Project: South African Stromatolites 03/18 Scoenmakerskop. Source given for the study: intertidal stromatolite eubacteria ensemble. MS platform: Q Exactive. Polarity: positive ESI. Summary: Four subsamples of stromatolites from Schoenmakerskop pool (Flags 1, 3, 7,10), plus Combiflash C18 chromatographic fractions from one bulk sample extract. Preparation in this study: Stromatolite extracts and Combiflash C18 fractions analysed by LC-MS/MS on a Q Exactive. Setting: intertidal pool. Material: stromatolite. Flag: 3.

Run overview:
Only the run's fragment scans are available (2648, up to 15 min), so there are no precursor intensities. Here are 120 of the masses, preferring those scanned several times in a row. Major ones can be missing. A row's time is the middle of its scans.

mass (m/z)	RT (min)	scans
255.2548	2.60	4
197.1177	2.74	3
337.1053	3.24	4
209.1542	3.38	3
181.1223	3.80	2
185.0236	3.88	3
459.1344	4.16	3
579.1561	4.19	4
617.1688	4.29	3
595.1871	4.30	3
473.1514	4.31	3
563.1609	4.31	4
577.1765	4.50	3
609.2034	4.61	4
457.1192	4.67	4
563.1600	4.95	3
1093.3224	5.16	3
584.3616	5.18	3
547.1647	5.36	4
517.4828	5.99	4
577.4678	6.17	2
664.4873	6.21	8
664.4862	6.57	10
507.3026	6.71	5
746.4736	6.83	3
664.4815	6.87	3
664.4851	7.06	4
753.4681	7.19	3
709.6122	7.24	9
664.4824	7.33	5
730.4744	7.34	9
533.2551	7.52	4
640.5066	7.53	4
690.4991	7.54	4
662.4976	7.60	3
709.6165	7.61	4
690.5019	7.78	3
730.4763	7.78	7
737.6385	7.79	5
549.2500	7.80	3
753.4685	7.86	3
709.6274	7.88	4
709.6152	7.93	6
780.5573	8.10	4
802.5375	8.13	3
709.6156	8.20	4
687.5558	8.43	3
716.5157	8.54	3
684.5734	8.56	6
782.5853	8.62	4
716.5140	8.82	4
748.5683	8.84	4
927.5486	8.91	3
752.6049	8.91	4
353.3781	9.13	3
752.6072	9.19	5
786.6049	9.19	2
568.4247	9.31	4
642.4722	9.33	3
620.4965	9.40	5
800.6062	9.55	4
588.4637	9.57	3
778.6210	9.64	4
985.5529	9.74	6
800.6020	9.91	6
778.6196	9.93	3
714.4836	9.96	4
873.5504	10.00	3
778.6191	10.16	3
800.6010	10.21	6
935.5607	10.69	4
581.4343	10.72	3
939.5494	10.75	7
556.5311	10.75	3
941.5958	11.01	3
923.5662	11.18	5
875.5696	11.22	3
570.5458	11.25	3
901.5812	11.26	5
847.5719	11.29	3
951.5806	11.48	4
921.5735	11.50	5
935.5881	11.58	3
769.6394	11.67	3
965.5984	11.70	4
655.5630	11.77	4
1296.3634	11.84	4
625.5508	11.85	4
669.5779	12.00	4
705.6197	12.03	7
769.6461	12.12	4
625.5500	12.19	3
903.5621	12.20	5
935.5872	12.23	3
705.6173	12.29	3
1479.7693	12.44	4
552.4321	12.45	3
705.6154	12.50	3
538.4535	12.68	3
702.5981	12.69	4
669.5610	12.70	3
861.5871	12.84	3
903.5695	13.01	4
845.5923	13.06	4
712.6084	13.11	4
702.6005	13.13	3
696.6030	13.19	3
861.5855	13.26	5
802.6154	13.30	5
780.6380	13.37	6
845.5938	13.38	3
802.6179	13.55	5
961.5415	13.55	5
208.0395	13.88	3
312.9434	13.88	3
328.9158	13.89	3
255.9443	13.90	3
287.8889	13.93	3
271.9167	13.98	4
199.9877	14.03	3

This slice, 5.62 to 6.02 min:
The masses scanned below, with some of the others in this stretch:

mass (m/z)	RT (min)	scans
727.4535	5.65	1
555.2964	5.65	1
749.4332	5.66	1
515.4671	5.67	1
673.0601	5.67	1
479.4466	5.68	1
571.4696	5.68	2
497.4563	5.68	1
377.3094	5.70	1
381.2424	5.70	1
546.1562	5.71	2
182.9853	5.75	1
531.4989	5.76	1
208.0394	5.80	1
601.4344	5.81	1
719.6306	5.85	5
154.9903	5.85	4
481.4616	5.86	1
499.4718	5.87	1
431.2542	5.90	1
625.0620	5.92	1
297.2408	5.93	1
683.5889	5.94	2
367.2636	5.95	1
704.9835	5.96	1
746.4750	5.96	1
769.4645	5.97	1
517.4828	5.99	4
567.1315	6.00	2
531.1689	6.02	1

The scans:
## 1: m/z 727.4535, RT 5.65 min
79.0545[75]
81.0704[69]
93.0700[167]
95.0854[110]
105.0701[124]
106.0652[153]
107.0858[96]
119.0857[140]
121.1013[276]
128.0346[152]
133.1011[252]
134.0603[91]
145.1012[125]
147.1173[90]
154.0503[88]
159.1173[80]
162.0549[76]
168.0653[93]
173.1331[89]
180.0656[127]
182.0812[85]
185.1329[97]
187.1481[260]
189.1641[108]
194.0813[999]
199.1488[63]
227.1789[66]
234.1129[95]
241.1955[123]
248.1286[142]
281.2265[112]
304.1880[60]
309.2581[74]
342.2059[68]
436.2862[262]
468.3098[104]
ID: Fragments with one fitting formula: 173.1331 C13H17+, 159.1173 C12H15+, 147.1173 C11H15+, 145.1012 C11H13+, 133.1011 C10H13+, 128.0346 C5H6NO3+, 121.1013 C9H13+, 119.0857 C9H11+, 107.0858 C8H11+, 106.0652 C7H8N+, 105.0701 C8H9+, 95.0854 C7H11+, 93.0700 C7H9+, 81.0704 C6H9+, 79.0545 C6H7+. No formula scored well. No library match.

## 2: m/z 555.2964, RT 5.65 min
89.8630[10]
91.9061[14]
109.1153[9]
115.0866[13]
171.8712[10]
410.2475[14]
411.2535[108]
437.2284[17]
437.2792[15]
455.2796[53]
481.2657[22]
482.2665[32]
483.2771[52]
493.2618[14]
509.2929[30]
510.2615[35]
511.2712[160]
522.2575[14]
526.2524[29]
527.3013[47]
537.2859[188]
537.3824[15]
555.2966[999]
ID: Precursor loses H2O to 537.2859, CO to 527.3013, CH2O2 to 509.2929. Fragments with one fitting formula: 115.0866 C5H11N2O+. No formula scored well. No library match.

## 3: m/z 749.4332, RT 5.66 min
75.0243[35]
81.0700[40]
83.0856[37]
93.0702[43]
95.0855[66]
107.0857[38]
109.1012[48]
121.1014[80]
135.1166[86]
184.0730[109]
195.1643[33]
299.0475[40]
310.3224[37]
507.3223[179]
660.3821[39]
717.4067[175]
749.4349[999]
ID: Precursor loses CH4O to 717.4067. Fragments with one fitting formula: 135.1166 C10H15+, 121.1014 C9H13+, 109.1012 C8H13+, 107.0857 C8H11+, 95.0855 C7H11+, 93.0702 C7H9+, 83.0856 C6H11+, 81.0700 C6H9+. No formula scored well. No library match.

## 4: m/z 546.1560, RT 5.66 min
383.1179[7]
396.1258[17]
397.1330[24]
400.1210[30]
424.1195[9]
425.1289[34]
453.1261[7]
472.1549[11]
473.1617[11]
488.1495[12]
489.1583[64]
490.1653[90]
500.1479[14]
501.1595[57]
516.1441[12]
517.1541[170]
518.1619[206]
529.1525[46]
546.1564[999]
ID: Precursor loses CO to 518.1619. Ranked ion formulas (unconfirmed): C33H24NO7+, score 0.32. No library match.

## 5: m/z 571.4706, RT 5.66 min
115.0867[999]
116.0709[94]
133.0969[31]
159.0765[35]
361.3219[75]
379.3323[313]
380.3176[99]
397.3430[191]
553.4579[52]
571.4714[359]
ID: C32H63N2O6+; most likely C32H62N2O6 as [M+H]+. No structure assigned. (p = 0.99).
Annotated peaks: 571.4714 precursor; 553.4579 C32H61N2O5+ (H2O lost); 397.3430 C23H45N2O3+; 380.3176 C23H42NO3+; 379.3323 C23H43N2O2+; 116.0709 C5H10NO2+; 115.0867 C5H11N2O+

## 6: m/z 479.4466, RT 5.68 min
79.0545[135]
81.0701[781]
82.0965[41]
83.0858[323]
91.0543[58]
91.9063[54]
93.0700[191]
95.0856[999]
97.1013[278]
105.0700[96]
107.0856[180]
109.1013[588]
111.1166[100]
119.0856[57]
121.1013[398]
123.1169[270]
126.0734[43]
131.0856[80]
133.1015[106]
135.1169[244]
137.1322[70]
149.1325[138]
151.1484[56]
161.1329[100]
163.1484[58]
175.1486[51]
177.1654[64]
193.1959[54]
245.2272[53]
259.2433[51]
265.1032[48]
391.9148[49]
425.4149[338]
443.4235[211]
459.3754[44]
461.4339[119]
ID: Composition C31H59O3+; not identified further. (p = 0.99).
Annotated peaks: 461.4339 C31H57O2+ (H2O lost); 443.4235 C31H55O+ (2 H2O lost); 425.4149 C31H53+ (3 H2O lost); 259.2433 C19H31+; 245.2272 C18H29+; 193.1959 C14H25+; 175.1486 C13H19+; 163.1484 C12H19+; 161.1329 C12H17+; 151.1484 C11H19+; 149.1325 C11H17+; 137.1322 C10H17+; 135.1169 C10H15+; 133.1015 C10H13+; 131.0856 C10H11+; 123.1169 C9H15+; 121.1013 C9H13+; 119.0856 C9H11+; 111.1166 C8H15+; 109.1013 C8H13+; 107.0856 C8H11+; 105.0700 C8H9+; 97.1013 C7H13+; 95.0856 C7H11+; 93.0700 C7H9+; 91.0543 C7H7+; 83.0858 C6H11+; 81.0701 C6H9+; 79.0545 C6H7+

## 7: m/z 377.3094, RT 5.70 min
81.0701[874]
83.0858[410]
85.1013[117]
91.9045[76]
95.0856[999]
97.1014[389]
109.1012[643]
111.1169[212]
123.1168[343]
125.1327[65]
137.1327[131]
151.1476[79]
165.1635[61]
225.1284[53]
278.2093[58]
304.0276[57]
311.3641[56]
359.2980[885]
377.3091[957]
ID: Precursor loses H2O to 359.2980. Ranked ion formulas (unconfirmed): C21H45O3S+, score 0.84. Top candidate: [M+H]+ of C21H44O3S. Under C21H45O3S+: assigned ions: 359.2980 C21H43O2S+, 165.1635 C12H21+, 151.1476 C11H19+, 137.1327 C10H17+, 125.1327 C9H17+, 123.1168 C9H15+, 111.1169 C8H15+, 109.1012 C8H13+, 97.1014 C7H13+, 95.0856 C7H11+, 85.1013 C6H13+, 83.0858 C6H11+, 81.0701 C6H9+. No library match.

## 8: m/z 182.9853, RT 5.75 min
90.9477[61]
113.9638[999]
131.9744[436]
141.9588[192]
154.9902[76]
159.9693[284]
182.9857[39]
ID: Reads as inorganic or metal-containing ion. (p = 0.80)

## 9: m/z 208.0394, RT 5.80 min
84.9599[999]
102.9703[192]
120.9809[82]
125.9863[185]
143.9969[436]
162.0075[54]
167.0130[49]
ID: Reads as calcium adduct ion (CaC7H10N3O2+). (p = 0.80)

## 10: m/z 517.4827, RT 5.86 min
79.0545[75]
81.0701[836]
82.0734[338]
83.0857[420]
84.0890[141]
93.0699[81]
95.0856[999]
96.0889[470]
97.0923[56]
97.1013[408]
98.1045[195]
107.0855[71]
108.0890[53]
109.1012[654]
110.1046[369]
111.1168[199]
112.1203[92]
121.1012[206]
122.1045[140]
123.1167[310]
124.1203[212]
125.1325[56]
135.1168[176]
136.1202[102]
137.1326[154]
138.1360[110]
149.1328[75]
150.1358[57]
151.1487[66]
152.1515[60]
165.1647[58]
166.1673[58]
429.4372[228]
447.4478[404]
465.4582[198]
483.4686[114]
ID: Ion formula probably C31H65O5+. (p = 0.74).
Annotated peaks: 165.1647 C12H21+; 151.1487 C11H19+; 149.1328 C11H17+; 137.1326 C10H17+; 135.1168 C10H15+; 125.1325 C9H17+; 123.1167 C9H15+; 121.1012 C9H13+; 111.1168 C8H15+; 109.1012 C8H13+; 107.0855 C8H11+; 97.1013 C7H13+; 95.0856 C7H11+; 93.0699 C7H9+; 83.0857 C6H11+; 81.0701 C6H9+; 79.0545 C6H7+

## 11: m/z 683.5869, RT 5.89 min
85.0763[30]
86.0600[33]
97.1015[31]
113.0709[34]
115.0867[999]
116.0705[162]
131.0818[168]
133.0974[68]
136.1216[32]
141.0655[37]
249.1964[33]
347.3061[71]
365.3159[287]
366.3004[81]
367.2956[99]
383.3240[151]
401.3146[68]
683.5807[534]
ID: Fragments with one fitting formula: 116.0705 C5H10NO2+, 115.0867 C5H11N2O+. No formula scored well. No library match.

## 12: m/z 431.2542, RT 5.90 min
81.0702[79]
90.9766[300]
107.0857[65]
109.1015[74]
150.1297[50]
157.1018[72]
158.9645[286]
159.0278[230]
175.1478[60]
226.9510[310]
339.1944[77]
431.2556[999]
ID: Ion formula probably C27H36NaO3+. Another ion of the same compound would help confirm this. Some main peaks are unassigned, so the spectrum may be mixed.

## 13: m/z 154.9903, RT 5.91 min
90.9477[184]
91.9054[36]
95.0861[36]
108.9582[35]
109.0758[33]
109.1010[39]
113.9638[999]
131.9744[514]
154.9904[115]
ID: Reads as iron adduct ion (FeC4H7N2O+). (p = 0.92)

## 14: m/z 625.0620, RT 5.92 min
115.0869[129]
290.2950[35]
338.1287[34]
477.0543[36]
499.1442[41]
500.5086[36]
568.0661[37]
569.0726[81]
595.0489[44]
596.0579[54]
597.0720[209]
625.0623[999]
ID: Precursor loses CH2O to 595.0489. Fragments with one fitting formula: 115.0869 C5H11N2O+. No formula scored well. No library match.

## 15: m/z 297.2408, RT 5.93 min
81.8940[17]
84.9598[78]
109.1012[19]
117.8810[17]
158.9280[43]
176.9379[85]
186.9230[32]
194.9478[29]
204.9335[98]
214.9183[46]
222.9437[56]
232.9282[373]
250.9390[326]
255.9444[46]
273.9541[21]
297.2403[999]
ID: Reads as inorganic or metal-containing ion. (p = 0.80)

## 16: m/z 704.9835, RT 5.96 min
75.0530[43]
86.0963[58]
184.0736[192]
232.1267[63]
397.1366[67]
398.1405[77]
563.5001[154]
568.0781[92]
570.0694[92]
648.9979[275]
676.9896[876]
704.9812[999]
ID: Precursor loses CO to 676.9896. Fragments with one fitting formula: 86.0963 C5H12N+. No formula scored well. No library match.

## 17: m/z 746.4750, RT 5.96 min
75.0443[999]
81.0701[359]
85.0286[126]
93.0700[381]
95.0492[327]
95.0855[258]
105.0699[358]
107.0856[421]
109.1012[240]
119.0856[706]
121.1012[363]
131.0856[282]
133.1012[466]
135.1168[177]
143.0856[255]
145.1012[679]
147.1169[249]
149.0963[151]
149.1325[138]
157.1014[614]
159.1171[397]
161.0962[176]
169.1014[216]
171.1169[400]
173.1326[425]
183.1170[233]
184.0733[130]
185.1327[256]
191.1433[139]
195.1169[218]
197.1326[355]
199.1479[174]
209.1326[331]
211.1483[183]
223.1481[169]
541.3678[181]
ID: Fragments with one fitting formula: 173.1326 C13H17+, 171.1169 C13H15+, 169.1014 C13H13+, 159.1171 C12H15+, 157.1014 C12H13+, 149.1325 C11H17+, 147.1169 C11H15+, 145.1012 C11H13+, 143.0856 C11H11+, 135.1168 C10H15+, 133.1012 C10H13+, 131.0856 C10H11+, 121.1012 C9H13+, 119.0856 C9H11+, 109.1012 C8H13+, 107.0856 C8H11+, 105.0699 C8H9+, 95.0855 C7H11+, 93.0700 C7H9+, 85.0286 C4H5O2+, 81.0701 C6H9+, 75.0443 C3H7O2+. No formula scored well. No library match.

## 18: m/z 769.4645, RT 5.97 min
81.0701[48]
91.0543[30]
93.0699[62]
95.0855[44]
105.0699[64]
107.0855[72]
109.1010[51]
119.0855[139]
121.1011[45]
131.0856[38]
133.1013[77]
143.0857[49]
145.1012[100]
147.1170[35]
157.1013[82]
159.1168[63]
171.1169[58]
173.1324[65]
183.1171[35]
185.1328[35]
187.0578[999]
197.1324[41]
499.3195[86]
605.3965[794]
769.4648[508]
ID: C46H66NaO8+; most likely C46H66O8 as [M+Na]+. No structure assigned. (p = 0.88). Likely class: Prenol lipids.
Annotated peaks: 769.4648 precursor; 605.3965 C40H54NaO3+; 197.1324 C15H17+; 187.0578 C6H12NaO5+; 173.1324 C13H17+; 171.1169 C13H15+; 159.1168 C12H15+; 157.1013 C12H13+; 145.1012 C11H13+; 143.0857 C11H11+; 133.1013 C10H13+; 121.1011 C9H13+; 119.0855 C9H11+; 109.1010 C8H13+; 107.0855 C8H11+; 105.0699 C8H9+; 95.0855 C7H11+; 93.0699 C7H9+; 81.0701 C6H9+

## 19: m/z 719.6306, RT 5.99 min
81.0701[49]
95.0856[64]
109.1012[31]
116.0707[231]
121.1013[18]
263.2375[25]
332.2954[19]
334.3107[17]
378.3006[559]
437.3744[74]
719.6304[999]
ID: Ion formula probably C44H83N2O5+. (p = 0.52).
Annotated peaks: 719.6304 precursor; 437.3744 C26H49N2O3+; 378.3006 C23H40NO3+; 263.2375 C18H31O+; 116.0707 C5H10NO2+; 109.1012 C8H13+; 95.0856 C7H11+; 81.0701 C6H9+

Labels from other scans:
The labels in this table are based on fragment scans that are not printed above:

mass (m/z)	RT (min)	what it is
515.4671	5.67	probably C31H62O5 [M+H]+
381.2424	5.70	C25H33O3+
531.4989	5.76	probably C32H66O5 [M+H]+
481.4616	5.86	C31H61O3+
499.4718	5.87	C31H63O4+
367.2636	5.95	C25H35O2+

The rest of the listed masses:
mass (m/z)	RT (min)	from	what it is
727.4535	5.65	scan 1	unknown
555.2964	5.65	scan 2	unknown
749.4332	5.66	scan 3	unknown
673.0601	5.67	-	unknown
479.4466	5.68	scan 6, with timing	probably [M+H-2H2O]+ of the molecule that gives 515.4671 (C31H62O5)
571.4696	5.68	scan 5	probably C32H62N2O6 [M+H]+
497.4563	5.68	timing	probably [M+H-H2O]+ of the molecule that gives 515.4671 (C31H62O5)
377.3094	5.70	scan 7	unknown
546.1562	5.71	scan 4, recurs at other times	unknown (perhaps background, or a peak's tail)
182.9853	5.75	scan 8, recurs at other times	probably an inorganic or metal-containing ion (perhaps background, or a peak's tail)
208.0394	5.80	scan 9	probably a calcium adduct ion
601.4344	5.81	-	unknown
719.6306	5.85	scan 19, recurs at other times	tentatively C44H83N2O5+ (perhaps background, or a peak's tail)
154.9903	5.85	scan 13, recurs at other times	probably an iron adduct ion (perhaps background, or a peak's tail)
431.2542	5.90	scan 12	tentatively C27H36NaO3+ (the spectrum may be mixed)
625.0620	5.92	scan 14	unknown
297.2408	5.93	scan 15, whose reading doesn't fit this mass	unknown
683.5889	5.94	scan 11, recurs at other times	unknown (perhaps background, or a peak's tail)
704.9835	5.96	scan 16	unknown
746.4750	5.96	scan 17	unknown
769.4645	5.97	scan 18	probably C46H66O8 [M+Na]+
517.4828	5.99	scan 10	tentatively C31H65O5+
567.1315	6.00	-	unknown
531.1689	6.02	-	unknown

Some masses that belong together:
- At 5.67 min, 3 masses probably come from one molecule, C31H62O5: 515.4671 [M+H]+, 497.4563 [M+H-H2O]+ and 479.4466 [M+H-2H2O]+.